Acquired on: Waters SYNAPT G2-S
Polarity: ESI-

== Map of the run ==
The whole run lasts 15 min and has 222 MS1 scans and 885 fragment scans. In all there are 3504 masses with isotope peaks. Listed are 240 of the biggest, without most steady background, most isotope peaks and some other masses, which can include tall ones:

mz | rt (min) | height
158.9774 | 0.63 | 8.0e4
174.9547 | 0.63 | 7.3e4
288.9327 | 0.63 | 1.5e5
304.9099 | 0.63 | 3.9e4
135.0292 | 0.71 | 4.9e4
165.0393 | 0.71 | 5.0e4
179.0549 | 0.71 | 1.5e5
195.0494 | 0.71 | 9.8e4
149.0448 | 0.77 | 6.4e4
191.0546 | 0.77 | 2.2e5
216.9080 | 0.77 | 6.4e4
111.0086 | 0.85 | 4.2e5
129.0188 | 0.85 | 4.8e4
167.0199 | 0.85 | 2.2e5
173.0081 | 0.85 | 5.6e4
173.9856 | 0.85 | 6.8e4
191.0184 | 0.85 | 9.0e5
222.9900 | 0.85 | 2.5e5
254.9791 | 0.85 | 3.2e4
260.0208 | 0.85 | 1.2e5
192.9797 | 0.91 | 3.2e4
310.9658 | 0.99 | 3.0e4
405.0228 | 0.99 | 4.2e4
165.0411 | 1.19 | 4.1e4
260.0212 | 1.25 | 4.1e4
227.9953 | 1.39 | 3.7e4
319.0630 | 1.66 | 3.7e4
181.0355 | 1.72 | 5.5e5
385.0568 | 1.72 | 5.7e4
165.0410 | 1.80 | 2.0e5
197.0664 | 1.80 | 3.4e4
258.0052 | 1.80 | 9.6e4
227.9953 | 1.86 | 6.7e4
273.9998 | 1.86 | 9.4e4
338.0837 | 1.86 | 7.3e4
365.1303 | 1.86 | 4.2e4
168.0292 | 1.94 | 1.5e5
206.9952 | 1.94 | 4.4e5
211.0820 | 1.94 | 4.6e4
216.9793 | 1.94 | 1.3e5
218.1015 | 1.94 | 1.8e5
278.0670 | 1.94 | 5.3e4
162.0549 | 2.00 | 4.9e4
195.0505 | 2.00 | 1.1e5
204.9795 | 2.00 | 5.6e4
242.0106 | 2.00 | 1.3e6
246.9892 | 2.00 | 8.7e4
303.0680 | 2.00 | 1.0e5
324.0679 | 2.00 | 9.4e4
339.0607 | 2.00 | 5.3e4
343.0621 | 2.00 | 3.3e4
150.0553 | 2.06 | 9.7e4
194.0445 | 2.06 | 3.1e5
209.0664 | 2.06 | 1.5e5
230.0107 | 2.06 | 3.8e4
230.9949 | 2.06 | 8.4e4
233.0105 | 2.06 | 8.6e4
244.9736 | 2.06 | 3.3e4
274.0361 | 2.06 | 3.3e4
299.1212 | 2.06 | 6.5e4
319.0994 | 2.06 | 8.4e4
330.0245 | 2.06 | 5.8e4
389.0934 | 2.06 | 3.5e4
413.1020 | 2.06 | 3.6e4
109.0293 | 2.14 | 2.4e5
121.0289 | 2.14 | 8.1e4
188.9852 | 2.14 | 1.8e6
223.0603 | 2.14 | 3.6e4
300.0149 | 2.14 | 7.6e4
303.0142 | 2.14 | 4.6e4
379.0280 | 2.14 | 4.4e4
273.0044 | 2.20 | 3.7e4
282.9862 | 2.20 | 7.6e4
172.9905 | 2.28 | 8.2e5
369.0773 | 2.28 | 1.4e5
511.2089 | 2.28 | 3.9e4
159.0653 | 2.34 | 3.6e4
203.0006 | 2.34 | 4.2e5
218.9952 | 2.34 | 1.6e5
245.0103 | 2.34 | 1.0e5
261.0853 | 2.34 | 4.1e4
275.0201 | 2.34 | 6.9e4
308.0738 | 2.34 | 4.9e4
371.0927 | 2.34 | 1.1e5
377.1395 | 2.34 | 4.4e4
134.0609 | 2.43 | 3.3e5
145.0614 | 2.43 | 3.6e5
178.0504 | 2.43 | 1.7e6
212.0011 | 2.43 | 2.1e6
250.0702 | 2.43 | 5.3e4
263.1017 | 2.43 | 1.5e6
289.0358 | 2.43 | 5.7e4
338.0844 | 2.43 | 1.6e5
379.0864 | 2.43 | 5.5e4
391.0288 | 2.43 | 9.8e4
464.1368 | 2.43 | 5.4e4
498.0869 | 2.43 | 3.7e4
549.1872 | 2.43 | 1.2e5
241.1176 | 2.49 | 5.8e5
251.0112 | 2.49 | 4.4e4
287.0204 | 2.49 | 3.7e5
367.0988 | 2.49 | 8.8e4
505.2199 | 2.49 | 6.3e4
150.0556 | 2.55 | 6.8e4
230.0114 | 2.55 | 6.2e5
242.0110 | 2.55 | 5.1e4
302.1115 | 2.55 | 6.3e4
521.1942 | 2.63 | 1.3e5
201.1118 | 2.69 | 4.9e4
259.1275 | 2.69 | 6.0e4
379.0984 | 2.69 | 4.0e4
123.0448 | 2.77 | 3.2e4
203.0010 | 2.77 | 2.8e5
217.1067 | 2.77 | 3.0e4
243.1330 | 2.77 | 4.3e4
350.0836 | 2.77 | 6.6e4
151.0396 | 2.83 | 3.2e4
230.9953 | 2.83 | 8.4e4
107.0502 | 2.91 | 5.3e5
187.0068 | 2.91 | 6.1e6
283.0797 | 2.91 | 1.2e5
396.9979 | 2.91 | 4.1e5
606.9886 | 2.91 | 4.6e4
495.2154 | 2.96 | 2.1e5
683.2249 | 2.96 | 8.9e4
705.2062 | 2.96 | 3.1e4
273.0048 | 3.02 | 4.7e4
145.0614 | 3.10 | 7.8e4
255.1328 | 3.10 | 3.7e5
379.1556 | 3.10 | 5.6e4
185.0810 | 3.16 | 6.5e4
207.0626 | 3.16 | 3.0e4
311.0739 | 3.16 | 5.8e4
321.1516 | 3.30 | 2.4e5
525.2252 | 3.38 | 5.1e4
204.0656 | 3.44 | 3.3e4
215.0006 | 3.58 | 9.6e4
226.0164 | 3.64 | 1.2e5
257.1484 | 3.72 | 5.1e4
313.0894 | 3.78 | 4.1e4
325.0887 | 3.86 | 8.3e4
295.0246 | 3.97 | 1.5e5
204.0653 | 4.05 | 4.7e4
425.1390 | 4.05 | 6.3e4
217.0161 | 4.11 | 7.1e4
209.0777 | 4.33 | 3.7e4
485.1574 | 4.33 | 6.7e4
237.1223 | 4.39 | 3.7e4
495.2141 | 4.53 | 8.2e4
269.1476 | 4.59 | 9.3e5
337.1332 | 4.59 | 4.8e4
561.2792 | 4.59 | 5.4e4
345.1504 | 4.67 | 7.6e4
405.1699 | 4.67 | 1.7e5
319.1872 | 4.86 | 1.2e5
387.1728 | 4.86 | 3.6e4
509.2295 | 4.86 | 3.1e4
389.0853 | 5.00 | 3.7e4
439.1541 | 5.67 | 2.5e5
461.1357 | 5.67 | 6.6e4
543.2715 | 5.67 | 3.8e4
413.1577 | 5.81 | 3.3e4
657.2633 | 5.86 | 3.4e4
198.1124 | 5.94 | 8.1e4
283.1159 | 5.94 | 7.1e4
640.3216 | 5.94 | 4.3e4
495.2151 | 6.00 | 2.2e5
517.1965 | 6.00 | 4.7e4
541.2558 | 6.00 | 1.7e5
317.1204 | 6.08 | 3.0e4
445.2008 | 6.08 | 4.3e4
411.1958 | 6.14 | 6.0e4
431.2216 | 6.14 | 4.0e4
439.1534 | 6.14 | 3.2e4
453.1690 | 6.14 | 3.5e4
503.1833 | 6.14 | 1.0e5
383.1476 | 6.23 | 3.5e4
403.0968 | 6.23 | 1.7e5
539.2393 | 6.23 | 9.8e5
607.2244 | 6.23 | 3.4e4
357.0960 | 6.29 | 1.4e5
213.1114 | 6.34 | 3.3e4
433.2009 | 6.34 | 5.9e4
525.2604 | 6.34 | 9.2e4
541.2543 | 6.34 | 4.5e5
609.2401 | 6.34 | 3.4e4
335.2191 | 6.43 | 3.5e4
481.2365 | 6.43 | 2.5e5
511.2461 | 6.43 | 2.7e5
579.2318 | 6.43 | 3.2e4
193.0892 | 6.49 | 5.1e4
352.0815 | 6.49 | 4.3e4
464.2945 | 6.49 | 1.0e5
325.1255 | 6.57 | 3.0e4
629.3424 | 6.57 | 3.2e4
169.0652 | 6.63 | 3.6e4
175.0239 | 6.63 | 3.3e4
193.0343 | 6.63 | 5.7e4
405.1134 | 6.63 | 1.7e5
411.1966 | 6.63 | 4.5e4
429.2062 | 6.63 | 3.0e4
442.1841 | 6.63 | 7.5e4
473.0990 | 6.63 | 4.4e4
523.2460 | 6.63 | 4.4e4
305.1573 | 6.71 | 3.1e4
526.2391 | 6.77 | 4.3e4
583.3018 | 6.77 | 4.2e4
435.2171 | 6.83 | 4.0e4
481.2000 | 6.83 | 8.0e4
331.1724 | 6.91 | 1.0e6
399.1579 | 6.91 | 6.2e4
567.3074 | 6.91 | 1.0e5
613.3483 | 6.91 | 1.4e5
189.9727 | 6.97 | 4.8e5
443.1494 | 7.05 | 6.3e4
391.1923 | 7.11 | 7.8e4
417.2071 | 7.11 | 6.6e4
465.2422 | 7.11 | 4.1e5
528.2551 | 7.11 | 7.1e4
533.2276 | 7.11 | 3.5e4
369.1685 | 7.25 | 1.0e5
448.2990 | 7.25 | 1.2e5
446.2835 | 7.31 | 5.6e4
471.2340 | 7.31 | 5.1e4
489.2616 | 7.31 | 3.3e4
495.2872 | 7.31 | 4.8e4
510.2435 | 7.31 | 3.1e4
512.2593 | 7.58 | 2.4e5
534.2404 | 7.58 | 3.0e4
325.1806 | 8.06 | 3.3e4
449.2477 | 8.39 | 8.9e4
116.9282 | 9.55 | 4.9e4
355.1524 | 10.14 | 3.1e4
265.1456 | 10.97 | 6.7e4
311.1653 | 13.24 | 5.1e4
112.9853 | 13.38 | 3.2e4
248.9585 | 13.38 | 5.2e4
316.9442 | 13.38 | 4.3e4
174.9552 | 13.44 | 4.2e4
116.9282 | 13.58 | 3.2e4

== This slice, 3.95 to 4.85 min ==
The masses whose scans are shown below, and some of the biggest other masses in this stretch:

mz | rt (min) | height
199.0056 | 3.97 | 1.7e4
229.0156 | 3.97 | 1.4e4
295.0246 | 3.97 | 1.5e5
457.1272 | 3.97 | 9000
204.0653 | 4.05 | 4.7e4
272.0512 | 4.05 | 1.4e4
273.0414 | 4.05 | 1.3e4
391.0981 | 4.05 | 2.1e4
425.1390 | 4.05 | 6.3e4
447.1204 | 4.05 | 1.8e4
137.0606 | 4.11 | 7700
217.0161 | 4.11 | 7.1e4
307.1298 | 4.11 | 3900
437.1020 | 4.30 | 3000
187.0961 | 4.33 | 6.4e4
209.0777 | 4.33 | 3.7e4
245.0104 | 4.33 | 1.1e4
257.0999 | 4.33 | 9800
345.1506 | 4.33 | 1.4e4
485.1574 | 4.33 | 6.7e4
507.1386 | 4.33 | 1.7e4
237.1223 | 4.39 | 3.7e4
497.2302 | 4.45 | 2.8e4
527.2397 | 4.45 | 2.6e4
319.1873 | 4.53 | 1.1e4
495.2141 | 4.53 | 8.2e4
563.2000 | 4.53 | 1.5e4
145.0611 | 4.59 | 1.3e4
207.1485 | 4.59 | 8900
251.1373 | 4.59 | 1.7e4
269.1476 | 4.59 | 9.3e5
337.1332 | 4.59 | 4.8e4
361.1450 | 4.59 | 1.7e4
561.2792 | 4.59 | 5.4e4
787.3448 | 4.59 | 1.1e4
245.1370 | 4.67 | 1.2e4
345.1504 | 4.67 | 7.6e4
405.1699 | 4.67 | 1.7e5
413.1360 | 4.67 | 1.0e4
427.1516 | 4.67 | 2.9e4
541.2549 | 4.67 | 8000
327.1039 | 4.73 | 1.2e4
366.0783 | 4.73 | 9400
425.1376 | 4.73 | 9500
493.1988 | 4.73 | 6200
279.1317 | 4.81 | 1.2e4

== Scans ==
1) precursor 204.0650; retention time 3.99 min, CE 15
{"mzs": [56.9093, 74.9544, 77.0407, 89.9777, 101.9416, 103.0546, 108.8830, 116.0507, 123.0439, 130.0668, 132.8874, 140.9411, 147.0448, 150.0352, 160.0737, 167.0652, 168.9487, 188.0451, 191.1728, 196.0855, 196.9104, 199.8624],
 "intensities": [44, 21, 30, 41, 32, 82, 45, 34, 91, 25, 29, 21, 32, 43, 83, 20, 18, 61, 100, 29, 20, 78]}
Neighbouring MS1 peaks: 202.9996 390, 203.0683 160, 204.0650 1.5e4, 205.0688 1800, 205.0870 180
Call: Ion formula C11H10NO3-; adduct and structure open. A better scan would help confirm this. Much of the strong signal is not assigned to this ion.

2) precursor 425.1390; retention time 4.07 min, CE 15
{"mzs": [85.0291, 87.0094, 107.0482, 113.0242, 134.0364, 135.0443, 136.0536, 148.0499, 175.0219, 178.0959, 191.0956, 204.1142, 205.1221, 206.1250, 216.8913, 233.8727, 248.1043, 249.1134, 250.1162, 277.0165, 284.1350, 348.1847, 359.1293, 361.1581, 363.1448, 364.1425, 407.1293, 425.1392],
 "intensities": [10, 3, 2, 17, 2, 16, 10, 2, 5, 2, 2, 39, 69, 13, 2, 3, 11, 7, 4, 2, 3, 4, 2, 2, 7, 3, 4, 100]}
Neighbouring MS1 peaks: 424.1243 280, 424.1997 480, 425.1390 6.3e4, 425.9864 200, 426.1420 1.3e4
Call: Tentative formulas, best first: C19H25N2O7S-, score 0.58. If right, neutral C19H26N2O7S, [M-H]-. Under C19H25N2O7S-: assigned ions: 407.1293 C19H23N2O6S-, 364.1425 C18H22NO7-, 363.1448 C19H23O7-, 249.1134 C14H17O4-, 205.1221 C13H17O2-, 175.0219 C10H7OS-, 135.0443 C8H7O2-, 113.0242 C5H5O3-, 87.0094 C3H3O3-, 85.0291 C4H5O2-.

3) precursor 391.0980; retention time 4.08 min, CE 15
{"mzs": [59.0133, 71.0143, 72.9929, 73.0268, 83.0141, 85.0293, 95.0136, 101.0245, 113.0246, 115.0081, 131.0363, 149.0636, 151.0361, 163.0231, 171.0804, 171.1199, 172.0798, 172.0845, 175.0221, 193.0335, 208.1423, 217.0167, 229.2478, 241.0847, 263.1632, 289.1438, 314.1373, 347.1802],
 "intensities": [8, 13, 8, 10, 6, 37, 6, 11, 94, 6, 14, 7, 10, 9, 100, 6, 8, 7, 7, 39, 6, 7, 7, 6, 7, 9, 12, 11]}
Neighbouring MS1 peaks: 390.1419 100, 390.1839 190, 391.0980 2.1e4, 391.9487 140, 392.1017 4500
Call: Tentative formulas, best first: C18H19N2O6S-, score 0.11.

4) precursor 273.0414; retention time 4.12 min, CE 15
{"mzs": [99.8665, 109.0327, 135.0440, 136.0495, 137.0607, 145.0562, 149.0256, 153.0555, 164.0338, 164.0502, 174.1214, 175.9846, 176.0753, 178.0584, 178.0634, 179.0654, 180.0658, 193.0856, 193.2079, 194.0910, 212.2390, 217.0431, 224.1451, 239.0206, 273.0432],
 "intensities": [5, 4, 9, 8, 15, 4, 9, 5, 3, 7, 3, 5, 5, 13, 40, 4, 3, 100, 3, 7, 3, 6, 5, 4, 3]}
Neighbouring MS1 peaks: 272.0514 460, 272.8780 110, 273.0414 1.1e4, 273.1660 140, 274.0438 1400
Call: Best ion formula, uncertain: C11H13O6S-. A better scan would help confirm this.
Peak assignments:
  135.0440 C8H7O2-
  137.0607 C8H9O2-
  149.0256 C8H5O3-
  153.0555 C8H9O3-
  193.0856 C11H13O3- loss of SO3
  273.0432 C11H13O6S- precursor

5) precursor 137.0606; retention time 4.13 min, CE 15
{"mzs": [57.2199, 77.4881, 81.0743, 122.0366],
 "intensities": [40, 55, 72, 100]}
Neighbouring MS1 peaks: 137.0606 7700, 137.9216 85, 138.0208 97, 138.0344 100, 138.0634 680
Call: Comes out with scan 4, whose fragments include this mass, so it may be a piece formed before the scan. From this scan alone: Best ion formula, uncertain: C8H9O2-. May be an in-source fragment. Much of the strong signal is not assigned to this ion.

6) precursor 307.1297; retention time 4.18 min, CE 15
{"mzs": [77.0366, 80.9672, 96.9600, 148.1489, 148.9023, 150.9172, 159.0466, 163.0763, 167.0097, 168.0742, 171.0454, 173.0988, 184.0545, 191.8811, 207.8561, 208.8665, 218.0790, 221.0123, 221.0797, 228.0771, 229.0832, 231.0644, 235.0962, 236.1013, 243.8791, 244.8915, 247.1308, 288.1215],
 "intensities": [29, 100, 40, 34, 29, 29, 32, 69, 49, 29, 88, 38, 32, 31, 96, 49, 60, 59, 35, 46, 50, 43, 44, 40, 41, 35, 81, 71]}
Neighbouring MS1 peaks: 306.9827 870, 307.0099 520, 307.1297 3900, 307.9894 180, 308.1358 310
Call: Precursor loses C6H6 to 229.0832.

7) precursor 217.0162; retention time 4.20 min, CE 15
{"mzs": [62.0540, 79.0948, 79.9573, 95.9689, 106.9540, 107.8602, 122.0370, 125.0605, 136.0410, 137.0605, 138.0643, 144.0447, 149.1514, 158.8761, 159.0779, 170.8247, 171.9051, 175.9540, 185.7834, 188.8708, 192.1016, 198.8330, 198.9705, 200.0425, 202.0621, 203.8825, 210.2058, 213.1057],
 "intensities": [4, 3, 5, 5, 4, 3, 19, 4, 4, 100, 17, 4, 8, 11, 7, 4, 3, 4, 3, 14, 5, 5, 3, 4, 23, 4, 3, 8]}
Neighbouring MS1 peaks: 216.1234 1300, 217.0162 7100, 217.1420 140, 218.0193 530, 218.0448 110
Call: Likely formula C8H10O5S ([M-H]-, ion C8H9O5S-). Likely class: Organic sulfuric acids and derivatives. A better scan would help confirm this.
Chance of each structure for C8H10O5S [M-H]-:
  (5-ethyl-2-hydroxyphenyl)oxidanesulfonic acid, CCc1ccc(O)c(OS(=O)(=O)O)c1: 14%
  2-methoxy-4-methylphenol sulfate, COc1cc(C)ccc1OS(=O)(=O)O: 7%
  other: 79%
Peak assignments:
  125.0605 C7H9O2- loss of CO3S
  137.0605 C8H9O2- loss of SO3

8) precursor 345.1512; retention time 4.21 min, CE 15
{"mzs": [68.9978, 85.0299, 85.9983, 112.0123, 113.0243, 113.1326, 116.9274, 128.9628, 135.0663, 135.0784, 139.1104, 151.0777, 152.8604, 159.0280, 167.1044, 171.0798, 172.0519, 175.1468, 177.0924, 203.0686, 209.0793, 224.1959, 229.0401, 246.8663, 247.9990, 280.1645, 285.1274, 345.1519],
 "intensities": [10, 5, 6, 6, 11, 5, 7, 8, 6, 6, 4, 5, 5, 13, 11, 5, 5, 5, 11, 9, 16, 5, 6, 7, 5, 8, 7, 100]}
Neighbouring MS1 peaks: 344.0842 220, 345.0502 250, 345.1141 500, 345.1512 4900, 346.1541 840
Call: Unknown.

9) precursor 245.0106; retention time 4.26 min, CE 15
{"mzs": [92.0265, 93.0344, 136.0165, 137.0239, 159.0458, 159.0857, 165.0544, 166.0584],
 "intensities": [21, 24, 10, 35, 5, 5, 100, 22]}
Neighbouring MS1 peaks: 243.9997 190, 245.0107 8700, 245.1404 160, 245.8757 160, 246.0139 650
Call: Likely formula C9H10O6S ([M-H]-, ion C9H9O6S-). A better scan would help confirm this.
Chance of each structure for C9H10O6S [M-H]-:
  ethyl 4-hydroxybenzoate sulfate, CCOC(=O)c1ccc(OS(=O)(=O)O)cc1: 46%
  other: 54%
Peak assignments:
  93.0344 C6H5O-
  137.0239 C7H5O3-
  165.0544 C9H9O3- loss of SO3

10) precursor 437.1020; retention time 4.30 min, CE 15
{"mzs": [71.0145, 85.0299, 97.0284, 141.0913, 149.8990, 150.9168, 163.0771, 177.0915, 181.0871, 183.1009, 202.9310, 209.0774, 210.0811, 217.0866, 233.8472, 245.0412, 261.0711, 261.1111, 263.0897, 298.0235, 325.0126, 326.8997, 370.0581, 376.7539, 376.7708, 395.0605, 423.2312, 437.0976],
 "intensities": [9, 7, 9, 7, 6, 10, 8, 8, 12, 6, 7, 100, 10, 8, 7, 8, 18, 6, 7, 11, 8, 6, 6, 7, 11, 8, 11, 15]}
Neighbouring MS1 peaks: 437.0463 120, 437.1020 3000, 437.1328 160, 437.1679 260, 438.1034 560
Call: Precursor loses C6H8O6 to 261.0711.

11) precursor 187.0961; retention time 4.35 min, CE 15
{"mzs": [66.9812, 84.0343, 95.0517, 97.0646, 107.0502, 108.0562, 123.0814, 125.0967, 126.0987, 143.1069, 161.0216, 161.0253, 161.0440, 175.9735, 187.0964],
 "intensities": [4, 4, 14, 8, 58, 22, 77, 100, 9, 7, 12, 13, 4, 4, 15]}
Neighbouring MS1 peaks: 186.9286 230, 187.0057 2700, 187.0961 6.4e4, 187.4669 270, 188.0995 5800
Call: Likely formula C9H16O4 ([M-H]-, ion C9H15O4-). A better scan would help confirm this.
Chance of each structure for C9H16O4 [M-H]-:
  Azelaic acid, O=C(O)CCCCCCCC(=O)O: 26%
  other: 74%
Peak assignments:
  95.0517 C6H7O- loss of C3H8O3
  97.0646 C6H9O- loss of C3H6O3
  107.0502 C7H7O-
  123.0814 C8H11O- loss of CH2O2 + H2O
  125.0967 C8H13O- loss of CH2O3
  143.1069 C8H15O2- loss of CO2
  187.0964 C9H15O4- precursor

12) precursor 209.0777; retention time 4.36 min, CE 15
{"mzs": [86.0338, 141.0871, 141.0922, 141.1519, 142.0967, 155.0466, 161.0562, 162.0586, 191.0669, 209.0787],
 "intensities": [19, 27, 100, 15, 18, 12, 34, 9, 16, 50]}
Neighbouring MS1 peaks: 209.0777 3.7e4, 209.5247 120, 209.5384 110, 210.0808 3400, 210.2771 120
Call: Elutes with scan 11, and the two masses fit one molecule, C9H16O4, as [M-H]- there and [M+Na-2H]- here. That would make the ion C9H14NaO4-.

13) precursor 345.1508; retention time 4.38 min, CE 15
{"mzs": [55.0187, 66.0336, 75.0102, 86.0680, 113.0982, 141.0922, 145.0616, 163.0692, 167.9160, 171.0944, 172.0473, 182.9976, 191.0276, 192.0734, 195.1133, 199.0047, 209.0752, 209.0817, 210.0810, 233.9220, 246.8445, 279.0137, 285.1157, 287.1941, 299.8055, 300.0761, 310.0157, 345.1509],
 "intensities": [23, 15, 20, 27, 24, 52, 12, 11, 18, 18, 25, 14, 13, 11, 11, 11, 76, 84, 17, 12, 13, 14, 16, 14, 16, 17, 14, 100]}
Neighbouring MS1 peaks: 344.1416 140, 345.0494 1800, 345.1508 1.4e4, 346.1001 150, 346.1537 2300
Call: Unknown.

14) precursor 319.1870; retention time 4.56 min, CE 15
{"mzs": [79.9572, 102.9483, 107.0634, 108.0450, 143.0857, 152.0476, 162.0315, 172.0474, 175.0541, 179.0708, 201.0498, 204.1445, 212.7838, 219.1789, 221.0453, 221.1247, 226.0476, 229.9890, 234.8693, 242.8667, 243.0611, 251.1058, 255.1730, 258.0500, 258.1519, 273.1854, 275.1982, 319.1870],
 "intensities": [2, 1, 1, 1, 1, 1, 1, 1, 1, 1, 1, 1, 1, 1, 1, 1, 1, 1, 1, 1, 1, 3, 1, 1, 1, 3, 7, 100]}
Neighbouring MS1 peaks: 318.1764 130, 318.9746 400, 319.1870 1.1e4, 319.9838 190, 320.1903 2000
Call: Precursor loses CO2 to 275.1982, CH2O2 + H2O to 255.1730.

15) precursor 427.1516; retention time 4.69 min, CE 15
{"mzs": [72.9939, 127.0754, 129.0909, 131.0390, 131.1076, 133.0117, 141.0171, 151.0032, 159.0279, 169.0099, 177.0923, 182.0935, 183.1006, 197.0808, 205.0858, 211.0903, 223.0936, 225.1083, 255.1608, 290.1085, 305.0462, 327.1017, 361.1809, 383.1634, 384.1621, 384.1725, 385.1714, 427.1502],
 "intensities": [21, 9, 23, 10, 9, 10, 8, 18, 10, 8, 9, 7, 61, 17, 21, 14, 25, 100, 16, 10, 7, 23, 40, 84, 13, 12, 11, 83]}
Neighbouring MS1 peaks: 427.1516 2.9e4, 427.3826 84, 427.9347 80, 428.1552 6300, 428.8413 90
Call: Precursor loses CO2 to 383.1634.

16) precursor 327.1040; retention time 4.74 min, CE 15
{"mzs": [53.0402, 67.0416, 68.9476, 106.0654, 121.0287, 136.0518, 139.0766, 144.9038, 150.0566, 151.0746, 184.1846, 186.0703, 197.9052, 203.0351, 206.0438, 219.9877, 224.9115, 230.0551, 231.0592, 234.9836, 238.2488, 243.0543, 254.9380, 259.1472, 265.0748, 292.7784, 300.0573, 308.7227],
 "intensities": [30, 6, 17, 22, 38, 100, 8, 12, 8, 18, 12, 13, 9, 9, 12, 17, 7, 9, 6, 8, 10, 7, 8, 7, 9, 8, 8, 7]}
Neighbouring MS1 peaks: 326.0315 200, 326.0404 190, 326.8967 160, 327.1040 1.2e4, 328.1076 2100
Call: Not annotated.

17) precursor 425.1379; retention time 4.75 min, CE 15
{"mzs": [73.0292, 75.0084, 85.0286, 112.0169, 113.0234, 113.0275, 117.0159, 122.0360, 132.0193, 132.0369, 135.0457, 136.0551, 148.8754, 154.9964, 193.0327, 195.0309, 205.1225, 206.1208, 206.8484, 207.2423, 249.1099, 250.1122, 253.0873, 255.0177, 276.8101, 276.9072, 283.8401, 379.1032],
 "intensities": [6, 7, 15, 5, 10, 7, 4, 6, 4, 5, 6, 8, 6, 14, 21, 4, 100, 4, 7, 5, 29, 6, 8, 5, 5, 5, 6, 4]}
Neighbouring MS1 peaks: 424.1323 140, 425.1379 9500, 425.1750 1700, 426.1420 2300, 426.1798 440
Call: Tentative formulas, best first: C19H25N2O7S-, score 0.13.

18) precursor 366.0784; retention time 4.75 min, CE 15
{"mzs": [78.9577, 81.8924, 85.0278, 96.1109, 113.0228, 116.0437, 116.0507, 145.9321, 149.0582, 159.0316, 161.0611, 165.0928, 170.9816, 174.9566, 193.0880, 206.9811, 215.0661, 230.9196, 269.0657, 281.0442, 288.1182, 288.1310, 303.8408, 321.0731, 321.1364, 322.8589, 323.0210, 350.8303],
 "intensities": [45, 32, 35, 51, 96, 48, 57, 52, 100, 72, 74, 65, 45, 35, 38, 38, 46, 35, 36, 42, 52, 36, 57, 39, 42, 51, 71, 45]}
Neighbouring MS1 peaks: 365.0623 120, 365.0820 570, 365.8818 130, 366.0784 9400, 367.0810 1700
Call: No confident match or formula.

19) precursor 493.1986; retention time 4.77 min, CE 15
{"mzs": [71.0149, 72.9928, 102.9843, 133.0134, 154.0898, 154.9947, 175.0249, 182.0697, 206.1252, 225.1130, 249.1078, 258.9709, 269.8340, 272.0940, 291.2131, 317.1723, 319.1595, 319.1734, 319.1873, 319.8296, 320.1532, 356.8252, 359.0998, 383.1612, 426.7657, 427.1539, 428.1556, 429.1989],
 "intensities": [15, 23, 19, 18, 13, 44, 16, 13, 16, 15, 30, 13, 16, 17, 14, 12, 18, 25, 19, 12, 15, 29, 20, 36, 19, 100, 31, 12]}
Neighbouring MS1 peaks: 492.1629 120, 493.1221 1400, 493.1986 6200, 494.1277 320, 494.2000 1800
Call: Tentative formulas, best first: C27H29N2O7-, score 0.10.

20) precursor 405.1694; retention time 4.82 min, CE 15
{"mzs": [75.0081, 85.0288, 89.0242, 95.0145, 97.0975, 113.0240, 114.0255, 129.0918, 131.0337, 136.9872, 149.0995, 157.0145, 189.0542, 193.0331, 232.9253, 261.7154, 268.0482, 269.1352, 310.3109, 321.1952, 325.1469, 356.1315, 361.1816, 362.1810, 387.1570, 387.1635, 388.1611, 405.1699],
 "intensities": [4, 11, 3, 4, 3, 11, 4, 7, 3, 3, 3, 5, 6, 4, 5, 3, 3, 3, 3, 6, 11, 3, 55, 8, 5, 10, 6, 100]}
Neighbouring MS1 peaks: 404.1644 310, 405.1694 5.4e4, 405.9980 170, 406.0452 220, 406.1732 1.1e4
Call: Tentative formulas, best first: C17H29N2O7S-, score 0.44. Precursor loses CO2 to 361.1816.

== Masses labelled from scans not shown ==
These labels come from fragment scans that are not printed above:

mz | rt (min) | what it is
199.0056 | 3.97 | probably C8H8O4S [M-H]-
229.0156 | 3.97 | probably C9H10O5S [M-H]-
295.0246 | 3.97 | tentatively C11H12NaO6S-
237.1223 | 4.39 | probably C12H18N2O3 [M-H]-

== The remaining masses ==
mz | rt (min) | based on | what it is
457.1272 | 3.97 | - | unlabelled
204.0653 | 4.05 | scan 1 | probably C11H10NO3- (the spectrum may be mixed)
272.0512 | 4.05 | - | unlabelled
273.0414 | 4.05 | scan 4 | tentatively C11H13O6S-
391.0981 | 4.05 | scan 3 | unlabelled
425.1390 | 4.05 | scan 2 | unlabelled
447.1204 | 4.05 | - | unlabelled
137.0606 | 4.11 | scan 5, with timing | C8H9O2-, probably an in-source fragment of the molecule that gives 217.0161 (C8H10O5S)
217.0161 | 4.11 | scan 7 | probably C8H10O5S [M-H]-
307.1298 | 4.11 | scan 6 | unlabelled
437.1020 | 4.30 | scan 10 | unlabelled
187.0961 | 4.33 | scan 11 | probably C9H16O4 [M-H]-
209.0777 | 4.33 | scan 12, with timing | probably [M+Na-2H]- of the molecule that gives 187.0961 (C9H16O4)
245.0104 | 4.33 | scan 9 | probably C9H10O6S [M-H]-
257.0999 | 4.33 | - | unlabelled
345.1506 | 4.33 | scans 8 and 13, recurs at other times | unlabelled (perhaps background, or a peak's tail)
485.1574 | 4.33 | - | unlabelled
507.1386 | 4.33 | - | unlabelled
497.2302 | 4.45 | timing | probably [2M+Na-2H]- of the molecule that gives 237.1223 (C12H18N2O3)
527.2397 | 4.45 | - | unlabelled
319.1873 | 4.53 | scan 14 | unlabelled
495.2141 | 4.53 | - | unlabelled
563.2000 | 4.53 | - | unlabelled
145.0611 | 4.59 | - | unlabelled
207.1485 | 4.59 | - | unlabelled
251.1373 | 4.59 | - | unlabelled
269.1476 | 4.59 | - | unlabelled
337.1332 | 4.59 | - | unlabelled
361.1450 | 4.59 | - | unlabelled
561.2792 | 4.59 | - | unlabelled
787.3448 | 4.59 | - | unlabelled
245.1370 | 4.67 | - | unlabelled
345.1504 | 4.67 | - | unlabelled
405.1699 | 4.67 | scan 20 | unlabelled
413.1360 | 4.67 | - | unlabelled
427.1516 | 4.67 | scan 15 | unlabelled
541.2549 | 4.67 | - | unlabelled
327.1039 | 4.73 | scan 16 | unlabelled
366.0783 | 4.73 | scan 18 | unlabelled
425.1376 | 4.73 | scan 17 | unlabelled
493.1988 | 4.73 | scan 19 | unlabelled
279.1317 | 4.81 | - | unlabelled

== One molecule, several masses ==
- At 4.11 min, 2 masses probably come from one molecule, C8H10O5S: 217.0161 [M-H]- and 137.0606 fragment.
- At 4.33 min, 2 masses probably come from one molecule, C9H16O4: 187.0961 [M-H]- and 209.0777 [M+Na-2H]-.
- At 4.39 min, 2 masses probably come from one molecule, C12H18N2O3: 237.1223 [M-H]- and 497.2302 [2M+Na-2H]-.